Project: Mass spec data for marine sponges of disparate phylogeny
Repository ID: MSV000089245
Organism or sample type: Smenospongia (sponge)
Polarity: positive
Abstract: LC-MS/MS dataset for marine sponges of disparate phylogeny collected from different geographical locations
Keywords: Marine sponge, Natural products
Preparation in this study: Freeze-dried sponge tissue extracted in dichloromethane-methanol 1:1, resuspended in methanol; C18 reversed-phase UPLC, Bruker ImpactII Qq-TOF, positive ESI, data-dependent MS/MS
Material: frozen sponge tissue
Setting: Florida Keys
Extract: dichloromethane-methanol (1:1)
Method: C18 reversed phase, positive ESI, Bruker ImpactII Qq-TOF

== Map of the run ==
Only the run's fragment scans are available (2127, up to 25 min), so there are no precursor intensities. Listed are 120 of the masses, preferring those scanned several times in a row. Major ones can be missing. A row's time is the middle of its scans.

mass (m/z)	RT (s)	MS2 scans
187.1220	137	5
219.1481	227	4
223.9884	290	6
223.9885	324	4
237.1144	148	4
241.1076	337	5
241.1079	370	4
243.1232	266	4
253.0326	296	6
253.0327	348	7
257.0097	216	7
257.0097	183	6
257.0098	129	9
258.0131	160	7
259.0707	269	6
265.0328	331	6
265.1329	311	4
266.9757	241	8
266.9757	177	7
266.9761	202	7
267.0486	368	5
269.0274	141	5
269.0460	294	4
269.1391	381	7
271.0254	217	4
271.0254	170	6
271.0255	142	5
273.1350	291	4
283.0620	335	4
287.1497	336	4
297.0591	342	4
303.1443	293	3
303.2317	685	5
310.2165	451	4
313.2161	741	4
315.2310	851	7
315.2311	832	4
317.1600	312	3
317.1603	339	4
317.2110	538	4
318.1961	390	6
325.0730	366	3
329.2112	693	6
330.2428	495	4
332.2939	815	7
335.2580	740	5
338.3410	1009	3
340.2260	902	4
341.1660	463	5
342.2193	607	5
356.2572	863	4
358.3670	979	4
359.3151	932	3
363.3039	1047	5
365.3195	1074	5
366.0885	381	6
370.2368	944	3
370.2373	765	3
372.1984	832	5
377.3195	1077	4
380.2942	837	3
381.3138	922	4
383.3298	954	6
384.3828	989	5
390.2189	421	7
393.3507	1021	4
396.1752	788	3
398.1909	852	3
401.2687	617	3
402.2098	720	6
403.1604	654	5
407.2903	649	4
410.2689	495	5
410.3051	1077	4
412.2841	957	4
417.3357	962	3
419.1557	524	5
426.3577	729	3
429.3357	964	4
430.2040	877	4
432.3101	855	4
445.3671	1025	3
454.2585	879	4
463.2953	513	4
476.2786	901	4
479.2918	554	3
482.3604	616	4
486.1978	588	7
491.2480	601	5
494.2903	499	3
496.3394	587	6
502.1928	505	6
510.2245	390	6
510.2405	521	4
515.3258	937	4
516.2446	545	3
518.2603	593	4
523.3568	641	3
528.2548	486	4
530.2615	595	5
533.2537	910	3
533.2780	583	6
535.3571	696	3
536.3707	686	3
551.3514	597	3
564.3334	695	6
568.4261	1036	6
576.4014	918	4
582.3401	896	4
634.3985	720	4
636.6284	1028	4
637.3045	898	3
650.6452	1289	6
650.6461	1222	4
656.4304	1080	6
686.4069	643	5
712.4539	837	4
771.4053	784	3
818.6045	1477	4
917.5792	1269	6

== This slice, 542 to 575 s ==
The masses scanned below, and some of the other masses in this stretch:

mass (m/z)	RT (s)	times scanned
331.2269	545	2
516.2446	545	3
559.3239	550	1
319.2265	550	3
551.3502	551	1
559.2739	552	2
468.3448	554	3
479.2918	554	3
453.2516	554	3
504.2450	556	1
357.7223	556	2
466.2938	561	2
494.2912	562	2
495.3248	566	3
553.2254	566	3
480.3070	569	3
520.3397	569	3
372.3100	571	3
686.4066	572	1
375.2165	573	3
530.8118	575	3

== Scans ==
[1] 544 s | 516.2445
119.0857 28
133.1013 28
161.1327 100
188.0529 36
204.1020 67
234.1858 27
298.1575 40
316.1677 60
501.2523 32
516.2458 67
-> Small ions: 161.1327 C12H17+, 133.1013 C10H13+, 119.0857 C9H11+.

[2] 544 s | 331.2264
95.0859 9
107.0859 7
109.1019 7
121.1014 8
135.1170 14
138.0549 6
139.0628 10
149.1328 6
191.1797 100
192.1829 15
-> Ion C21H31O3+, likely [M+H]+ of C21H30O3; structure open.
Fragment ions: 95.0859: C7H11+ | 107.0859: C8H11+ | 109.1019: C8H13+ | 121.1014: C9H13+ | 135.1170: C10H15+ | 149.1328: C11H17+

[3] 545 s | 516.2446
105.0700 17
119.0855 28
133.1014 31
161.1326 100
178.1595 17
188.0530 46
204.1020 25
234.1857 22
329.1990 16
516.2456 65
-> Small ions: 161.1326 C12H17+, 133.1014 C10H13+, 119.0855 C9H11+, 105.0700 C8H9+.

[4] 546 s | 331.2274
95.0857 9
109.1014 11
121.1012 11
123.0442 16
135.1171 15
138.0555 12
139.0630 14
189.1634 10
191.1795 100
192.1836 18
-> Ion C21H31O3+, likely [M+H]+ of C21H30O3; structure open.
Fragment ions: 95.0857: C7H11+ | 109.1014: C8H13+ | 121.1012: C9H13+ | 123.0442: C7H7O2+ | 135.1171: C10H15+ | 189.1634: C14H21+

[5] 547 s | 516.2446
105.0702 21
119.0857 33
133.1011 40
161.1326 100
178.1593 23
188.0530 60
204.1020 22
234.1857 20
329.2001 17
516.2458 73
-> Small ions: 161.1326 C12H17+, 133.1011 C10H13+, 119.0857 C9H11+, 105.0702 C8H9+.

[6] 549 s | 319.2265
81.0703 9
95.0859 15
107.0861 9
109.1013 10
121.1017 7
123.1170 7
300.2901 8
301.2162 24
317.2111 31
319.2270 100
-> The ion is C20H31O3+.
Fragment ions: 81.0703: C6H9+ | 95.0859: C7H11+ | 107.0861: C8H11+ | 109.1013: C8H13+ | 121.1017: C9H13+ | 123.1170: C9H15+ | 301.2162: C20H29O2+ | 319.2270: precursor

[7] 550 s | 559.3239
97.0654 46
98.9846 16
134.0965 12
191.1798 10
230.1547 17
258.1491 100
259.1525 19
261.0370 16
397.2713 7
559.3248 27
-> Small ions: 134.0965 C9H12N+, 97.0654 C6H9O+.

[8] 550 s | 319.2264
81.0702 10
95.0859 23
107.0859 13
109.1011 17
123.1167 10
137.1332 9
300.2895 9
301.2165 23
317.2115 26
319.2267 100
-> The ion is C20H31O3+.
Fragment ions: 81.0702: C6H9+ | 95.0859: C7H11+ | 107.0859: C8H11+ | 109.1011: C8H13+ | 123.1167: C9H15+ | 137.1332: C10H17+ | 301.2165: C20H29O2+ | 319.2267: precursor

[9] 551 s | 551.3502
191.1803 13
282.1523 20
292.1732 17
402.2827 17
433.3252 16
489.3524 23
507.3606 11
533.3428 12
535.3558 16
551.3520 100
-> Tentative formulas, best first: C30H51N2O5S+, score 0.44. Losses from the precursor: H2O to 533.3428, CO2 to 507.3606.

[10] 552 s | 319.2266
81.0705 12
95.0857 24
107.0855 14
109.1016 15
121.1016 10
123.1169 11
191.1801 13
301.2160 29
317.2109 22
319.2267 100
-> The ion is C20H31O3+.
Fragment ions: 81.0705: C6H9+ | 95.0857: C7H11+ | 107.0855: C8H11+ | 109.1016: C8H13+ | 121.1016: C9H13+ | 123.1169: C9H15+ | 301.2160: C20H29O2+ | 319.2267: precursor

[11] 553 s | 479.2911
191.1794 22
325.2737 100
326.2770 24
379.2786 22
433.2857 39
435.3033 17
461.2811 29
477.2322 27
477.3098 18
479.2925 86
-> Tentative formulas, best first: C26H43N2O4S+, score 0.22. Losses from the precursor: H2O to 461.2811, CO2 to 435.3033, CH2O2 to 433.2857.

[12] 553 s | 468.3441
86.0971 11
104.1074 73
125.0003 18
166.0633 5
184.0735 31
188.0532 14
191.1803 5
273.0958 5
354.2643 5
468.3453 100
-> Likely the lipid LPC O-15:0 (C23H50NO6P, [M+H]+).
Fragment ions: 86.0971: C5H12N+ | 104.1074: C5H14NO+ | 125.0003: C2H6O4P+ | 166.0633: C5H13NO3P+ | 184.0735: C5H15NO4P+ | 468.3453: precursor

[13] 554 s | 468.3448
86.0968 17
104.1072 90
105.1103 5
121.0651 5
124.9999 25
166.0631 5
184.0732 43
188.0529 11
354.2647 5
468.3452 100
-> Likely the lipid LPC O-15:0 (C23H50NO6P, [M+H]+).
Fragment ions: 86.0968: C5H12N+ | 104.1072: C5H14NO+ | 121.0651: C8H9O+ | 124.9999: C2H6O4P+ | 166.0631: C5H13NO3P+ | 184.0732: C5H15NO4P+ | 468.3452: precursor

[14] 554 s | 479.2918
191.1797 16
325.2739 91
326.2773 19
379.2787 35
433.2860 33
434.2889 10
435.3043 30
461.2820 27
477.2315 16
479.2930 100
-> Tentative formulas, best first: C26H43N2O4S+, score 0.55. If C26H43N2O4S+: peaks explained: 461.2820 C26H41N2O3S+, 435.3043 C25H43N2O2S+, 433.2860 C25H41N2O2S+, 379.2787 C22H39N2OS+, 325.2739 C20H37O3+. Losses from the precursor: H2O to 461.2820, CO2 to 435.3043, CH2O2 to 433.2860.

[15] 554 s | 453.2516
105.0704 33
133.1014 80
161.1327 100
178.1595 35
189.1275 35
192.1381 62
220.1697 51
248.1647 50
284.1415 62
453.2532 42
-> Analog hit: Smenamide D | COC1=CC(=O)N(C(=O)C(C)=CC(C)CCC(=CCl)CCCN(C)C(C)=O)C1CC(C)C | [M+H]+ | delta -14.0157 | -CH2. Likely C24H37ClN2O4, observed as [M+H]+. Suggests one CH2 fewer (demethylated form or lower homolog). The formula is firmer than the structure.
Fragment ions: 105.0704: C8H9+ | 133.1014: C10H13+ | 161.1327: C12H17+ | 178.1595: C12H20N+ | 189.1275: C13H17O+ | 192.1381: C12H18NO+ | 220.1697: C14H22NO+ | 248.1647: C15H22NO2+ | 284.1415: C15H23ClNO2+ | 453.2532: precursor

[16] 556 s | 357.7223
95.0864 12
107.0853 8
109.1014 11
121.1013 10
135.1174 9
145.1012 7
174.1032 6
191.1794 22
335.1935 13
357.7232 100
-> Small ions: 145.1012 C11H13+, 135.1174 C10H15+, 121.1013 C9H13+, 109.1014 C8H13+, 107.0853 C8H11+, 95.0864 C7H11+.

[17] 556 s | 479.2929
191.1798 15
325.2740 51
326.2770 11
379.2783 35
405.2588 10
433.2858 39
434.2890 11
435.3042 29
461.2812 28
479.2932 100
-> Tentative formulas, best first: C26H43N2O4S+, score 0.69. The first would be C26H42N2O4S as [M+H]+. If C26H43N2O4S+: peaks explained: 461.2812 C26H41N2O3S+, 435.3042 C25H43N2O2S+, 433.2858 C25H41N2O2S+, 405.2588 C23H37N2O2S+, 379.2783 C22H39N2OS+, 325.2740 C20H37O3+. Losses from the precursor: H2O to 461.2812, CO2 to 435.3042, CH2O2 to 433.2858.

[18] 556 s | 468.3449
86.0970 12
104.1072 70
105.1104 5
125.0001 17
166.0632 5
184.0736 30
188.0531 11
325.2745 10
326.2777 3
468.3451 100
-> Likely the lipid LPC O-15:0 (C23H50NO6P, [M+H]+).
Fragment ions: 86.0970: C5H12N+ | 104.1072: C5H14NO+ | 125.0001: C2H6O4P+ | 166.0632: C5H13NO3P+ | 184.0736: C5H15NO4P+ | 325.2745: C20H37O3+ | 468.3451: precursor

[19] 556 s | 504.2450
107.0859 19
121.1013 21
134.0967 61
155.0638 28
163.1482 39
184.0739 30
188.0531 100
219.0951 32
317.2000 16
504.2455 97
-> Small ions: 163.1482 C12H19+, 134.0967 C9H12N+, 121.1013 C9H13+, 107.0859 C8H11+.

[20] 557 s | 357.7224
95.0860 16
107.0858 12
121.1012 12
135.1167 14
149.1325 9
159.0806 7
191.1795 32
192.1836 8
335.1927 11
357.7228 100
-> Small ions: 149.1325 C11H17+, 135.1167 C10H15+, 121.1012 C9H13+, 107.0858 C8H11+, 95.0860 C7H11+.

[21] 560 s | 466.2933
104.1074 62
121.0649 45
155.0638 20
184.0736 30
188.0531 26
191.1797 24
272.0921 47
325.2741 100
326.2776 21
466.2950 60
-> The ion is C22H45NO7P+. Likely class: Glycerophospholipids. This scan alone may not settle the call.
Fragment ions: 104.1074: C5H14NO+ | 121.0649: C8H9O+ | 184.0736: C5H15NO4P+ | 325.2741: C20H37O3+ | 466.2950: precursor

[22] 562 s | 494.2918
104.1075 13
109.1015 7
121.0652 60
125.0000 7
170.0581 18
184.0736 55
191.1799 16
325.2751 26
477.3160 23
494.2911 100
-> Tentative formulas, best first: C27H44NO5S+, score 0.39. Small ions: 109.1015 C8H13+, 104.1075 C5H14NO+. Possible markers: 104.1075 (choline).

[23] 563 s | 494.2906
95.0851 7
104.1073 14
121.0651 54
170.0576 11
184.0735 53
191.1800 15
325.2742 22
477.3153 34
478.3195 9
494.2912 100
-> Small ions: 104.1073 C5H14NO+, 95.0851 C7H11+. Possible markers: 104.1073 (choline).

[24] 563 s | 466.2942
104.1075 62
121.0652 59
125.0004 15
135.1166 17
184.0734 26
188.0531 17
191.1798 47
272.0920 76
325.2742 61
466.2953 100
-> The ion is C22H45NO7P+. This scan alone may not settle the call.
Fragment ions: 104.1075: C5H14NO+ | 121.0652: C8H9O+ | 125.0004: C2H6O4P+ | 135.1166: C10H15+ | 184.0734: C5H15NO4P+ | 325.2742: C20H37O3+ | 466.2953: precursor

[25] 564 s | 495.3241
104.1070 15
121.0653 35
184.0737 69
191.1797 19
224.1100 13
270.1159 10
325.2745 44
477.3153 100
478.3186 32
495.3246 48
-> Tentative formulas, best first: C27H47N2O4S+, score 0.62. The first would be C27H46N2O4S as [M+H]+. If C27H47N2O4S+: peaks explained: 477.3153 C27H45N2O3S+, 325.2745 C20H37O3+, 270.1159 C13H20NO3S+, 224.1100 C12H18NOS+, 121.0653 C8H9O+, 104.1070 C5H14NO+. Losses from the precursor: H2O to 477.3153.

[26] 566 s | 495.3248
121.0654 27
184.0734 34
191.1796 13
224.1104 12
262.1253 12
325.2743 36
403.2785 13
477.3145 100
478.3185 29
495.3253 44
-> Tentative formulas, best first: C27H47N2O4S+, score 0.82. The first would be C27H46N2O4S as [M+H]+. If C27H47N2O4S+: assigned product ions: 477.3145 C27H45N2O3S+, 403.2785 C24H39N2OS+, 325.2743 C20H37O3+, 262.1253 C15H20NOS+, 224.1104 C12H18NOS+, 121.0654 C8H9O+. Losses from the precursor: H2O to 477.3145.

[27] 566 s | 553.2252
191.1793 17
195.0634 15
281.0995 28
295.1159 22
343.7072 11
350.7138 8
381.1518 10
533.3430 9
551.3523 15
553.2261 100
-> Tentative formulas, best first: C25H38NaO12+, score 0.14.

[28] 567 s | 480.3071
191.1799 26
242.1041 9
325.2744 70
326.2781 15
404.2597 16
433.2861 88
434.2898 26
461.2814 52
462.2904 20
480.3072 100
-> Tentative composition C23H47NO7P+.

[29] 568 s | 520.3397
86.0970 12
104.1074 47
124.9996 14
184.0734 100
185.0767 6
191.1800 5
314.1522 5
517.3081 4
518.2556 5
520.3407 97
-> Fragments are those of a lysophosphatidylcholine. Mass fits LPC 18:2, C26H50NO7P, as [M+H]+.
Fragment ions: 86.0970: C5H12N+ | 104.1074: C5H14NO+ | 124.9996: C2H6O4P+ | 184.0734: C5H15NO4P+ | 520.3407: precursor

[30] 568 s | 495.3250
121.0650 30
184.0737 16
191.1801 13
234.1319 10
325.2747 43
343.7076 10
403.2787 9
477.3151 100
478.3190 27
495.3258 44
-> Ion C27H47N2O4S+, likely [M+H]+ of C27H46N2O4S; structure open.
Fragment ions: 121.0650: C8H9O+ | 234.1319: C14H20NS+ | 325.2747: C20H37O3+ | 403.2787: C24H39N2OS+ | 477.3151: C27H45N2O3S+ | 495.3258: precursor

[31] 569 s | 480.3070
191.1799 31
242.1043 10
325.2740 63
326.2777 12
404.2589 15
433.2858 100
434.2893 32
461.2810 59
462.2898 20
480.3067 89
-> Tentative composition C23H47NO7P+.

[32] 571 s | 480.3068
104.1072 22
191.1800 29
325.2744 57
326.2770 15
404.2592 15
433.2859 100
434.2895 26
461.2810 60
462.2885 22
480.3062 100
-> Ion C23H47NO7P+, likely [M+H]+ of C23H46NO7P; structure open.

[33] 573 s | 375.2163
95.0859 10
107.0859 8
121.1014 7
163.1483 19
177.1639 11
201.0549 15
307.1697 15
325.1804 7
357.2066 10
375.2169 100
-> The ion is C22H31O5+.
Fragment ions: 95.0859: C7H11+ | 107.0859: C8H11+ | 121.1014: C9H13+ | 163.1483: C12H19+ | 177.1639: C13H21+ | 201.0549: C12H9O3+ | 307.1697: C21H23O2+ | 325.1804: C21H25O3+ | 357.2066: C22H29O4+ | 375.2169: precursor

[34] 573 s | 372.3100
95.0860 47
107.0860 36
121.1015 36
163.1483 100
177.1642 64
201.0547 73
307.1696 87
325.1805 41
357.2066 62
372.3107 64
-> Tentative composition C21H42NO4+.
Fragment ions: 95.0860: C7H11+ | 107.0860: C8H11+ | 121.1015: C9H13+ | 163.1483: C12H19+ | 177.1642: C13H21+ | 372.3107: precursor

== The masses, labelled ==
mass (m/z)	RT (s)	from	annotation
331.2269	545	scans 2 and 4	probably C21H30O3 [M+H]+
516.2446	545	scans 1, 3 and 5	unknown
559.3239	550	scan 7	unknown
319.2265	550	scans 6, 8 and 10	C20H31O3+
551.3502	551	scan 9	unknown
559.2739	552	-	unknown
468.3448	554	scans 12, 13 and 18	likely LPC O-15:0, C23H50NO6P [M+H]+
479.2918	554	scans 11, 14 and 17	unknown
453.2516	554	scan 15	probably C24H37ClN2O4 [M+H]+
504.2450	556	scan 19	unknown
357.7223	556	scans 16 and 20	unknown
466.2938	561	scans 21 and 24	probably C22H45NO7P+
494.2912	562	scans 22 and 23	unknown
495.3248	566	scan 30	probably C27H46N2O4S [M+H]+
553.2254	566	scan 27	unknown
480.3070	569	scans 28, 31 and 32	probably C23H46NO7P [M+H]+
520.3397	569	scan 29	LPC 18:2, C26H50NO7P [M+H]+
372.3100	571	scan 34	tentatively C21H42NO4+
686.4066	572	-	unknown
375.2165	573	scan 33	C22H31O5+
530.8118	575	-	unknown